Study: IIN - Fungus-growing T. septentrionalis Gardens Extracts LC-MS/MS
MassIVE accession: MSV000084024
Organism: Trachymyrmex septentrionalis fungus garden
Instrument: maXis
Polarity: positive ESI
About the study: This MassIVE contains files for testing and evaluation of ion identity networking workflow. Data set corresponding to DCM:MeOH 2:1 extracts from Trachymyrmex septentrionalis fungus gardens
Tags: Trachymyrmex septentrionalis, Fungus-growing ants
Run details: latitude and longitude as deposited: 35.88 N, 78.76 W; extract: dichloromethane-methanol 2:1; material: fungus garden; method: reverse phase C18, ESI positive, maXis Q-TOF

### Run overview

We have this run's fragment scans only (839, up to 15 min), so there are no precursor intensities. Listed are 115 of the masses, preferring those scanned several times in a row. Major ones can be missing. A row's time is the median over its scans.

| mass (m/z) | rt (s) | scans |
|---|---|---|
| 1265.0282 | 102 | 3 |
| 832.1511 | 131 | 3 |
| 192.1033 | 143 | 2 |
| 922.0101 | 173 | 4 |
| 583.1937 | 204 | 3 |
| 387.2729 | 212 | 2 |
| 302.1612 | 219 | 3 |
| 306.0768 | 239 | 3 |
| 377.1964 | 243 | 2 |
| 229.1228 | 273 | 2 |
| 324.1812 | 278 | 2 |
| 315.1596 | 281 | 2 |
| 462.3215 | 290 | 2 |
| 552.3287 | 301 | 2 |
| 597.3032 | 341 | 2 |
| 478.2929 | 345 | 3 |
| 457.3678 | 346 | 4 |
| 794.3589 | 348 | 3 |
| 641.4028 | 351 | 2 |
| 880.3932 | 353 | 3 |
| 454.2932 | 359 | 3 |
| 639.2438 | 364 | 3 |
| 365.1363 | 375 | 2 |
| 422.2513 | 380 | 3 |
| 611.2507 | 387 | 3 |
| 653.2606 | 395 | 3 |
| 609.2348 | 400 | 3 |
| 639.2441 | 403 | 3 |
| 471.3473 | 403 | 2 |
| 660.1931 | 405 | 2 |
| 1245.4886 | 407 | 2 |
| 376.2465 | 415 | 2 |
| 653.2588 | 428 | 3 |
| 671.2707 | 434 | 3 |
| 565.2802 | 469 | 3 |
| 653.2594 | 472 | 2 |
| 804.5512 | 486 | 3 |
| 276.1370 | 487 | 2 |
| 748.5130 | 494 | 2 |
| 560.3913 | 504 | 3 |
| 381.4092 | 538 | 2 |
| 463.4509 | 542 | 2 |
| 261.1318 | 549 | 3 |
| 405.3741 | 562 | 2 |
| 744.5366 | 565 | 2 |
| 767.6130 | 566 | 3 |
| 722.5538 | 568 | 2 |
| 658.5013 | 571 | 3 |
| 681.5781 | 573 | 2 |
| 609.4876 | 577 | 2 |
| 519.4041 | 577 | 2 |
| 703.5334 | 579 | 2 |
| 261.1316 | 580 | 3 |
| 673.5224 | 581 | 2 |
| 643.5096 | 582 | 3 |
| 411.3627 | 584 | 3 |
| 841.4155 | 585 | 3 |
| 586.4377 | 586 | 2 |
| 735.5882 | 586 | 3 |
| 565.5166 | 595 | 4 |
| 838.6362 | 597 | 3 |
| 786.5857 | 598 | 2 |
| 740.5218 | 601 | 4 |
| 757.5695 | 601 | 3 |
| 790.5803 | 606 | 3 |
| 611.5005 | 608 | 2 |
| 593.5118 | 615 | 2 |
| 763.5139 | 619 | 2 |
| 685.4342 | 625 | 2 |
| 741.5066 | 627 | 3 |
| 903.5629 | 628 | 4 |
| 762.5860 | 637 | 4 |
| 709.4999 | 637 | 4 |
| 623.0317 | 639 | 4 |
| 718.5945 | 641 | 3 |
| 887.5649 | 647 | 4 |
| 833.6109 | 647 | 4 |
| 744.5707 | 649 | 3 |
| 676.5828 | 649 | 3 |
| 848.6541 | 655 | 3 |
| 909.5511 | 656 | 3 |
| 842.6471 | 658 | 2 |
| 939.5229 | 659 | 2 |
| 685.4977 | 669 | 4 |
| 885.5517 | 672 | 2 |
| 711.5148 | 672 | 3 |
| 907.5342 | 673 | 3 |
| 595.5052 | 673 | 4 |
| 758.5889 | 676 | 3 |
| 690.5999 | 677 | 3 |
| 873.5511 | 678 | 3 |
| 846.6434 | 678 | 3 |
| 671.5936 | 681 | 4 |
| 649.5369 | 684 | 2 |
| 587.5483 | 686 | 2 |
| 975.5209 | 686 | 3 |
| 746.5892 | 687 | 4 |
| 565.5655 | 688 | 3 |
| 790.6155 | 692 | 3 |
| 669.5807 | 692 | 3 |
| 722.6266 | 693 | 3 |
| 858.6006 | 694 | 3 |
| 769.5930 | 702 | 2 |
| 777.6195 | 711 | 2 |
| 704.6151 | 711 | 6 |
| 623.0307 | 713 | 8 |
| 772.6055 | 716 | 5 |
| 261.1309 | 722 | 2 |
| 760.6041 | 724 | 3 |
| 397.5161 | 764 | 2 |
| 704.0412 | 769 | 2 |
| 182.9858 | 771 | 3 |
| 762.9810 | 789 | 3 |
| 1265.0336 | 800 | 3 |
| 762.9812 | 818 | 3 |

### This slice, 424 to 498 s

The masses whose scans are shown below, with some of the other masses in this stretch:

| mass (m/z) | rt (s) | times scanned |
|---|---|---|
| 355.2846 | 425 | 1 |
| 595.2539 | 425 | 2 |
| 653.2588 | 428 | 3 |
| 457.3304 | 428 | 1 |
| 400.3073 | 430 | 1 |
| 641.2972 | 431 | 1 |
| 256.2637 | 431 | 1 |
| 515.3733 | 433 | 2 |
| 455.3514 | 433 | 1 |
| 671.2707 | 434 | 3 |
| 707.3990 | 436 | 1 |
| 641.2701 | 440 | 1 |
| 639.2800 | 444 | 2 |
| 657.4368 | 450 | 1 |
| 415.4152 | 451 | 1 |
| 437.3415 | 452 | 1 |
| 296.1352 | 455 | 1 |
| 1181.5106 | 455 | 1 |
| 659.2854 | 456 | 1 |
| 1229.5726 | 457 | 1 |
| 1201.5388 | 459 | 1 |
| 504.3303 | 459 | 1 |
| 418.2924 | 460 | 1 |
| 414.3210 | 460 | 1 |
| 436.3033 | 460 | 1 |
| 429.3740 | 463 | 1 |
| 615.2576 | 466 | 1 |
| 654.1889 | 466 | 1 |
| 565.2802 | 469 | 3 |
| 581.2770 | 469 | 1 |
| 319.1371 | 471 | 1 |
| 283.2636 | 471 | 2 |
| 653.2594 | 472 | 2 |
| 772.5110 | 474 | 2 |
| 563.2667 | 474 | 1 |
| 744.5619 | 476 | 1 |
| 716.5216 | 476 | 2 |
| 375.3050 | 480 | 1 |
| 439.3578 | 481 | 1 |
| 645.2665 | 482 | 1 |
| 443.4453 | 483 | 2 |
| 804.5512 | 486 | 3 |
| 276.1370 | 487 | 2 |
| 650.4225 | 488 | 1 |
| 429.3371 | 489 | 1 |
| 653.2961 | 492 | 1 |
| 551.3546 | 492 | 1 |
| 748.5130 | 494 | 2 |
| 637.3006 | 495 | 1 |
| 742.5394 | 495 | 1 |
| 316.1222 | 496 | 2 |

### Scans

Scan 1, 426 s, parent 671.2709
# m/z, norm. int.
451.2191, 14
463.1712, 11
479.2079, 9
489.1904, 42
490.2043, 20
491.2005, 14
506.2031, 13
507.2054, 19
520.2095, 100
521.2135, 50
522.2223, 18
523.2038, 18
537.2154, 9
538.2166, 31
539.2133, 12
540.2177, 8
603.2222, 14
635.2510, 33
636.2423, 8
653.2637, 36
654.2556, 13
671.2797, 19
Best ion formula, uncertain: C36H39N4O9+. (p = 0.72).
Peak assignments: m/z 491.2005 C24H31N2O9+; m/z 522.2223 C28H32N3O7+; m/z 603.2222 C35H31N4O6+; m/z 635.2510 C36H35N4O7+ loss of 2 H2O; m/z 653.2637 C36H37N4O8+ loss of H2O

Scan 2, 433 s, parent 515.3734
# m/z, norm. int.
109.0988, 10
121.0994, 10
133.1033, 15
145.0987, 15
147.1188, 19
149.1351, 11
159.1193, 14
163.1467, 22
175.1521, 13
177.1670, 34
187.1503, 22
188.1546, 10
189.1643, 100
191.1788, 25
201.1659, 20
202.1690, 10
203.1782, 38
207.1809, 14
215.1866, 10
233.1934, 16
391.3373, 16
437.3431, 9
Ion formula C32H51O5+; adduct and structure open. Much of the strong signal is not assigned to this ion.

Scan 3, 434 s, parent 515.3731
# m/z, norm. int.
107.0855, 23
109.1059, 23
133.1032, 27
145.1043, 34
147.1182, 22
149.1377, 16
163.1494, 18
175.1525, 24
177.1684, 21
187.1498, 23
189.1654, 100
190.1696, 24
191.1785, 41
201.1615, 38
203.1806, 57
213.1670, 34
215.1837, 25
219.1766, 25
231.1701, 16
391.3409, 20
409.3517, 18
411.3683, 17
Best ion formula, uncertain: C32H51O5+. This scan alone may not settle the call. Much of the strong signal is not assigned to this ion.

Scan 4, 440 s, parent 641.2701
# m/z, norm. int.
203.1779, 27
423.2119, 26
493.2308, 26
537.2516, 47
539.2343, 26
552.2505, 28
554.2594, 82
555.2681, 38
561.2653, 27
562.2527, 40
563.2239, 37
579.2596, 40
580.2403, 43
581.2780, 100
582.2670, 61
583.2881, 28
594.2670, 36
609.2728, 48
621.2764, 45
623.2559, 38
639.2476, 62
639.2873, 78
Losses from the precursor: H2O to 623.2559, C6H6 to 563.2239, C3H2O3 to 555.2681. Formula: undetermined. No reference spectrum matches.

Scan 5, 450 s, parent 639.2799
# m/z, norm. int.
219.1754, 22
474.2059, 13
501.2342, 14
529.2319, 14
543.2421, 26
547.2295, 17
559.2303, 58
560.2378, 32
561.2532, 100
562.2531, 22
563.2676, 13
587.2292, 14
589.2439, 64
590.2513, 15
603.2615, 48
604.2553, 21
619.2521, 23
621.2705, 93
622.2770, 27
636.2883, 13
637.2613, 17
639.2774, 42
Losses from the precursor: H2O to 621.2705, 2 H2O to 603.2615. Tentative formulas, best first: C33H40FN4O8+, score 0.64; C28H48O14P+, score 0.30. The first would be C33H39FN4O8 as [M+H]+. Assuming C33H40FN4O8+: fragment formulas: 621.2705 C33H38FN4O7+, 603.2615 C33H36FN4O6+, 590.2513 C32H36N3O8+, 589.2439 C32H34FN4O6+, 587.2292 C32H32FN4O6+, 561.2532 C31H34FN4O5+. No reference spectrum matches.

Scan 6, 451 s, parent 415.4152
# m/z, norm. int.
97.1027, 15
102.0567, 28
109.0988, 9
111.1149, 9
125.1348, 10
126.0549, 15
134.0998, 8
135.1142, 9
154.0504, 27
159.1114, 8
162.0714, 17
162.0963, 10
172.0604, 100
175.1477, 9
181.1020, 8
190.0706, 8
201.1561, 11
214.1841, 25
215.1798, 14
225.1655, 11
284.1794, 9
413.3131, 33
Formula: undetermined. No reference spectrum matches.

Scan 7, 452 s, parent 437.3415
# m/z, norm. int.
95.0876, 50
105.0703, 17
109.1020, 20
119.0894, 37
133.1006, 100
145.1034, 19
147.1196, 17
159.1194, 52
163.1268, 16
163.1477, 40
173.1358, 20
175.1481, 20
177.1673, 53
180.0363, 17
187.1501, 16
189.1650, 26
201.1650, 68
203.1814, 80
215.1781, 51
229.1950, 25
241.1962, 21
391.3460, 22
Ion formula C30H45O2+; adduct and structure open.

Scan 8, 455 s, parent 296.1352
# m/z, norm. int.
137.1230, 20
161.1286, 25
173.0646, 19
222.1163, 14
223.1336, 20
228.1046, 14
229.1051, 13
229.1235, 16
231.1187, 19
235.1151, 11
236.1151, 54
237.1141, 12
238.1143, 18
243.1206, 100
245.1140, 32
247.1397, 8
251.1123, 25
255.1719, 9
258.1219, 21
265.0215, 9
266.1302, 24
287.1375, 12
Losses from the precursor: CH3NO to 251.1123, C2H4O2 to 236.1151. Formula: undetermined. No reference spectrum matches.

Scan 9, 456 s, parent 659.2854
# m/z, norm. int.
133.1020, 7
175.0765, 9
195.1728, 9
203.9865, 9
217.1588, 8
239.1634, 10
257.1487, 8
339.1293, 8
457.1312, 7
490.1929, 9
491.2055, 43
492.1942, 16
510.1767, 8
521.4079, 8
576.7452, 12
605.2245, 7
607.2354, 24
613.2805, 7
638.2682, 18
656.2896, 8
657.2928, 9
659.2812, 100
Losses from the precursor: CH2O2 to 613.2805. Small ions: 133.1020 C10H13+. Formula: undetermined. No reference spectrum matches.

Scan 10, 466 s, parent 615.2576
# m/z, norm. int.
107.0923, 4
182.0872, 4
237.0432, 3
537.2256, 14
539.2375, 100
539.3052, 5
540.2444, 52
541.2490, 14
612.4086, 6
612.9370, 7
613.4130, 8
Best ion formula, uncertain: C34H40NaO9+. (p = 0.66).
Structure candidates for C34H40O9 [M+Na]+, most likely first: COc1cc(CC2CC#CC3CCCC34CCC(C4)Oc3cc(cc(O)c3O)C3CC(OC(=O)CO)CC2O3)ccc1O (in silico) (17%); none of these (83%)
Peak assignments: m/z 539.2375 C32H36NaO6+ loss of C2H4O3

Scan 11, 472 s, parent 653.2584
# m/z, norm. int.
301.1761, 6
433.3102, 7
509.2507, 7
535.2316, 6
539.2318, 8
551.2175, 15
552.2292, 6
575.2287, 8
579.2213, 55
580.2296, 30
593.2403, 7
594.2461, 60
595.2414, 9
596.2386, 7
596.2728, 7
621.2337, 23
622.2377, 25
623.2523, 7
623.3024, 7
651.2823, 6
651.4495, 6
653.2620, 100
Losses from the precursor: CH4O to 621.2337, C2H4O2 to 593.2403. Formula: undetermined. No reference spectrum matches.

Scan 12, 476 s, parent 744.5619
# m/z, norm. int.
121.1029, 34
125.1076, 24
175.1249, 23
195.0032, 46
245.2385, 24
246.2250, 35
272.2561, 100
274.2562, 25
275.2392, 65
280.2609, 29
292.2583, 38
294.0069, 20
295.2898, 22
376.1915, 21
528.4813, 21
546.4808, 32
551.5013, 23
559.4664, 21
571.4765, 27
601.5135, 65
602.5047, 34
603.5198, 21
Best ion formula, uncertain: C41H78NO10+. This scan alone may not settle the call.

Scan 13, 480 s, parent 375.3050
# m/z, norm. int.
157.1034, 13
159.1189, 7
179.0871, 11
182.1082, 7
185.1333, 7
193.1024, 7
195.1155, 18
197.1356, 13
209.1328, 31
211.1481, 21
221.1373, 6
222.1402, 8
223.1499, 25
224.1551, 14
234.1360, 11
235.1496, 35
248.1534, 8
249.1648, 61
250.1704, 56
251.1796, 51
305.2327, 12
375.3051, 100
Best ion formula, uncertain: C28H39+. This ion alone may not settle the call. (p = 0.59).
Peak assignments: m/z 185.1333 C14H17+; m/z 193.1024 C15H13+; m/z 195.1155 C15H15+; m/z 209.1328 C16H17+; m/z 211.1481 C16H19+; m/z 223.1499 C17H19+; m/z 235.1496 C18H19+; m/z 249.1648 C19H21+; m/z 251.1796 C19H23+; m/z 375.3051 precursor

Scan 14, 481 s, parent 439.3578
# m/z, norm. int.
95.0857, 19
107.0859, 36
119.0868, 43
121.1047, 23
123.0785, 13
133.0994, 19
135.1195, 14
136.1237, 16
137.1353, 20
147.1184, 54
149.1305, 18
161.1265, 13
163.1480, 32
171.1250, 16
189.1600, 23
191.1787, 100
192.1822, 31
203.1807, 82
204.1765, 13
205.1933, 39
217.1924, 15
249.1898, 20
Ion formula C30H47O2+; adduct and structure open. (p = 0.99). Class: Prenol lipids.
Peak assignments: m/z 95.0857 C7H11+; m/z 107.0859 C8H11+; m/z 119.0868 C9H11+; m/z 163.1480 C12H19+; m/z 191.1787 C14H23+; m/z 203.1807 C15H23+; m/z 205.1933 C15H25+

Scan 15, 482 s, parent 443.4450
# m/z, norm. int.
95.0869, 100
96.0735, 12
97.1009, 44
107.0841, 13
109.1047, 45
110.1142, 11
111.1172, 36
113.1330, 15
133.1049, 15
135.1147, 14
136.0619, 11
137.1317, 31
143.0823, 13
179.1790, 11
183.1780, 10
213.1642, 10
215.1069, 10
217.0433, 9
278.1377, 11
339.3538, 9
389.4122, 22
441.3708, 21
Losses from the precursor: 3 H2O to 389.4122. Small ions: 113.1330 C8H17+, 111.1172 C8H15+, 97.1009 C7H13+. Formula: undetermined. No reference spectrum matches.

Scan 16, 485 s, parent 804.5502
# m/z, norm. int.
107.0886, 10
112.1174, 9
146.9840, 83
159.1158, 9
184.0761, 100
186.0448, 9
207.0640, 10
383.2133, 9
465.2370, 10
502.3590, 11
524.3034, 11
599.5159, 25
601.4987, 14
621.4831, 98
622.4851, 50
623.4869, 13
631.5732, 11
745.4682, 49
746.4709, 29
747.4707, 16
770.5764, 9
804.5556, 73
Likely the lipid PC 38:7 (C46H78NO8P, [M+H]+). (p = 0.74).
Peak assignments: m/z 146.9840 C4H4O4P+; m/z 159.1158 C12H15+; m/z 184.0761 C12H10NO+; m/z 207.0640 C11H11O4+; m/z 465.2370 C25H38O6P+; m/z 746.4709 C42H69NO8P+ loss of C4H10; m/z 804.5556 precursor

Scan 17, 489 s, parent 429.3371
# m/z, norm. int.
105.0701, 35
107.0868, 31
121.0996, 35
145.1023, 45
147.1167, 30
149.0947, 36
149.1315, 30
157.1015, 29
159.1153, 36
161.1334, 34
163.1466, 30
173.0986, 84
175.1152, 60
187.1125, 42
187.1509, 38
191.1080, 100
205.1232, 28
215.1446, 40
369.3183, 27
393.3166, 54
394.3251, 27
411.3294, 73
Losses from the precursor: 2 H2O to 393.3166, C2H4O2 to 369.3183. Small ions: 161.1334 C12H17+, 157.1015 C12H13+, 147.1167 C11H15+, 145.1023 C11H13+, 107.0868 C8H11+, 105.0701 C8H9+. Tentative formulas, best first: C25H49O3S+, score 0.19. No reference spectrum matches.

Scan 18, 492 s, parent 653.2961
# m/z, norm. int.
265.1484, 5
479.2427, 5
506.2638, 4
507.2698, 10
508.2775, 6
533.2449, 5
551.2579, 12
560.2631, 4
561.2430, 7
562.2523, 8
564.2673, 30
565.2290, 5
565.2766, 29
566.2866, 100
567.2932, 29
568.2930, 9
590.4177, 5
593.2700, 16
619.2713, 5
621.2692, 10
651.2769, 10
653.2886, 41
Likely formula C37H40N4O7 ([M+H]+, ion C37H41N4O7+).

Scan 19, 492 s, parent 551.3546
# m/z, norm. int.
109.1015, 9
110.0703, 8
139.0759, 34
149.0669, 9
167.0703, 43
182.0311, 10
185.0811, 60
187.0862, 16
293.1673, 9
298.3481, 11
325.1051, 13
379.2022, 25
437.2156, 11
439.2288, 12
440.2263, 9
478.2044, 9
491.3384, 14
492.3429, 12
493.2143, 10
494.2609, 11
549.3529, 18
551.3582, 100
Likely formula C29H52O8 ([M+Na]+, ion C29H52NaO8+). This scan alone may not settle the call. (p = 0.79).
Peak assignments: m/z 109.1015 C8H13+; m/z 139.0759 C8H11O2+; m/z 167.0703 C9H11O3+; m/z 185.0811 C9H13O4+; m/z 437.2156 C21H34NaO8+; m/z 439.2288 C21H36NaO8+; m/z 491.3384 C29H47O6+; m/z 551.3582 precursor

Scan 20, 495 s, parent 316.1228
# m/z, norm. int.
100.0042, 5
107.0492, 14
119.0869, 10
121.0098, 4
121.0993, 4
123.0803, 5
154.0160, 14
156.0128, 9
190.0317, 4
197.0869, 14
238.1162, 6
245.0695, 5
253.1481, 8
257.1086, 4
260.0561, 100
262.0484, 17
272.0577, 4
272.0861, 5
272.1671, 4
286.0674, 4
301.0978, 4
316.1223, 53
[M+H]+ of C17H18ClN3O; best candidate, uncertain: Bumetrizole, Cc1cc(-n2nc3ccc(Cl)cc3n2)c(O)c(C(C)(C)C)c1. (p = 0.58). Class: Azoles. This scan alone may not settle the call.
Structure candidates for C17H18ClN3O [M+H]+, most likely first: Bumetrizole, Cc1cc(-n2nc3ccc(Cl)cc3n2)c(O)c(C(C)(C)C)c1 (58%); none of these (42%)
Peak assignments: m/z 107.0492 C7H7O+; m/z 123.0803 C8H11O+; m/z 154.0160 C6H5ClN3+; m/z 260.0561 C13H11ClN3O+ loss of C4H8; m/z 316.1223 precursor

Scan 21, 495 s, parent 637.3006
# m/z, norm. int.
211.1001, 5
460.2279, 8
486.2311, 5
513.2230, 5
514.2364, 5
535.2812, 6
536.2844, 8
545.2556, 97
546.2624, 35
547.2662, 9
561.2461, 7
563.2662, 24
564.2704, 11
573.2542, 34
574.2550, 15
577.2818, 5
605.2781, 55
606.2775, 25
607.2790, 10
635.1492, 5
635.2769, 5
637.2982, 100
Likely formula C37H40N4O6 ([M+H]+, ion C37H41N4O6+). (p = 0.96). Class: Tetrapyrroles and derivatives.
Structure candidates for C37H40N4O6 [M+H]+, most likely first: C=Cc1c(C)c2cc3[nH]c(cc4nc(c(CC(=O)OC)c5nc(cc1[nH]2)C(C)=C5C(=O)OC)C(CCC(=O)OC)C4C)c(C)c3C=C (33%); C=Cc1cc2cc3[nH]c(cc4nc(cc5nc(cc1[nH]2)C(C)=C5CCC(=O)OC)C(CCC(=O)OC)=C4C)c(C)c3CCC(=O)OC (3%); none of these (64%)
Peak assignments: m/z 460.2279 C32H30NO2+; m/z 513.2230 C32H33O6+; m/z 545.2556 C34H33N4O3+ loss of C3H8O3; m/z 561.2461 C34H33N4O4+ loss of C3H8O2; m/z 563.2662 C34H35N4O4+ loss of C3H6O2; m/z 573.2542 C35H33N4O4+; m/z 577.2818 C35H37N4O4+ loss of C2H4O2; m/z 605.2781 C36H37N4O5+ loss of CH4O; m/z 637.2982 precursor

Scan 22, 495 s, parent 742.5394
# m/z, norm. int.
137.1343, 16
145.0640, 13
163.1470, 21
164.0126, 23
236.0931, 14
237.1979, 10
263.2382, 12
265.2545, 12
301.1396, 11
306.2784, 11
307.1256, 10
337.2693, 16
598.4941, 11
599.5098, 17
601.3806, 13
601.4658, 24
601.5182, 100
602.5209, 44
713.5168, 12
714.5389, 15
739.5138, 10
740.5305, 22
PE 36:3, C41H76NO8P, [M+H]+; phosphatidylethanolamine by its class-specific fragments.
Peak assignments: m/z 145.0640 C10H9O+; m/z 163.1470 C12H19+; m/z 236.0931 C12H14NO4+; m/z 263.2382 C18H31O+; m/z 265.2545 C18H33O+; m/z 301.1396 C11H26O7P+; m/z 306.2784 C20H36NO+; m/z 598.4941 C35H69NO4P+; m/z 601.5182 C39H69O4+; m/z 713.5168 C40H74O8P+ loss of CH3N; m/z 714.5389 C40H77NO7P+ loss of CO

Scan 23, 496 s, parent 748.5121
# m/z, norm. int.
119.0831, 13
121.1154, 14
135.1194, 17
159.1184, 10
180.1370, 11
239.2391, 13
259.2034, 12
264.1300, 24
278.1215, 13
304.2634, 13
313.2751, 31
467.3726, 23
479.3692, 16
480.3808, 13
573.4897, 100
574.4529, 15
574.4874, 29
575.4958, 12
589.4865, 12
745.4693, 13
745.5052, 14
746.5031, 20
Best ion formula, uncertain: C39H75NO10P+.
Peak assignments: m/z 180.1370 C11H18NO+; m/z 259.2034 C18H27O+; m/z 304.2634 C20H34NO+; m/z 313.2751 C19H37O3+; m/z 467.3726 C28H51O5+; m/z 479.3692 C29H51O5+; m/z 480.3808 C25H55NO5P+; m/z 573.4897 C37H65O4+; m/z 589.4865 C37H65O5+

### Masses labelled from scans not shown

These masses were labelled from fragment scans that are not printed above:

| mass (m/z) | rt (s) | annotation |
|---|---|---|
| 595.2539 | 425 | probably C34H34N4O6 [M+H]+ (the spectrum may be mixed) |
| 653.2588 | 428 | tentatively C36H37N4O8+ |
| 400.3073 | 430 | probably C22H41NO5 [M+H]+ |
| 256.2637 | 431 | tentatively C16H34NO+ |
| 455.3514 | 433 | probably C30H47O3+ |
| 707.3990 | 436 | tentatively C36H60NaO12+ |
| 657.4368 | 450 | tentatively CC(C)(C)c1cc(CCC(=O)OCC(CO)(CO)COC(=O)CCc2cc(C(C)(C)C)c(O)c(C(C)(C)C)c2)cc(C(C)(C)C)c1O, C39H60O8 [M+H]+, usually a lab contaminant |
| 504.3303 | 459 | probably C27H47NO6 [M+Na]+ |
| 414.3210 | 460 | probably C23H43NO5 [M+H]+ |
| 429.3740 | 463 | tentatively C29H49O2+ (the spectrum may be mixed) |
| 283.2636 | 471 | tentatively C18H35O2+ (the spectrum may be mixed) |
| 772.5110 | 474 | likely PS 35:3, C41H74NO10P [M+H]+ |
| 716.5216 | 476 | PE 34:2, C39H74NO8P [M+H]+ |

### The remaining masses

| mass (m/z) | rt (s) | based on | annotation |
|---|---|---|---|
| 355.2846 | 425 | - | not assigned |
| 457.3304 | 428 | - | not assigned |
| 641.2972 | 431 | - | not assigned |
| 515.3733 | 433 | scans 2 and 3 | probably C32H51O5+ (the spectrum may be mixed) |
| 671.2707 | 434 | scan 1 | tentatively C36H39N4O9+ |
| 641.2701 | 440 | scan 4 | not assigned |
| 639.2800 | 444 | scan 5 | not assigned |
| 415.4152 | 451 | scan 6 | not assigned |
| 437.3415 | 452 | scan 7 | probably C30H45O2+ |
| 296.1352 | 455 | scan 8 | not assigned |
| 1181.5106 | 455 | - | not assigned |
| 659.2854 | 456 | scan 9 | not assigned |
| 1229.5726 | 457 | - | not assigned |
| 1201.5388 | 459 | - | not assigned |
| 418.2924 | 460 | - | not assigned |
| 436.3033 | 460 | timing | probably [M+Na]+ of the molecule that gives 414.3210 (C23H43NO5) |
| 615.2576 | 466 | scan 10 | tentatively C34H40NaO9+ |
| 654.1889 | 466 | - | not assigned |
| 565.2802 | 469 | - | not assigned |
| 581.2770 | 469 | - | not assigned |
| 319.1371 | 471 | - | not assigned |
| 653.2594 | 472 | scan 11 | not assigned |
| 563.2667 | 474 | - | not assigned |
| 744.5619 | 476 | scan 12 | tentatively C41H78NO10+ |
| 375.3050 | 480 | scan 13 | tentatively C28H39+ |
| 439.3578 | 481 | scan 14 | C30H47O2+ |
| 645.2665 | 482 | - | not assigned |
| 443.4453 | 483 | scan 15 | not assigned |
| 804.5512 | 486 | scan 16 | likely PC 38:7, C46H78NO8P [M+H]+ |
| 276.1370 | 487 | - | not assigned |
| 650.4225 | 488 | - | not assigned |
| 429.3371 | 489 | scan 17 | not assigned |
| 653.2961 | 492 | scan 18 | probably C37H40N4O7 [M+H]+ |
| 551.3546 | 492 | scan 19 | probably C29H52O8 [M+Na]+ |
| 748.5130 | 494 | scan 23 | tentatively C39H75NO10P+ |
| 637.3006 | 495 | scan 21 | probably C37H40N4O6 [M+H]+ |
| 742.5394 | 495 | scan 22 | PE 36:3, C41H76NO8P [M+H]+ |
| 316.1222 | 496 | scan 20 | tentatively Bumetrizole, C17H18ClN3O [M+H]+, usually a lab contaminant |

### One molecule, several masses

- At 460 s, 2 masses probably come from one molecule, C23H43NO5: 414.3210 [M+H]+ and 436.3033 [M+Na]+.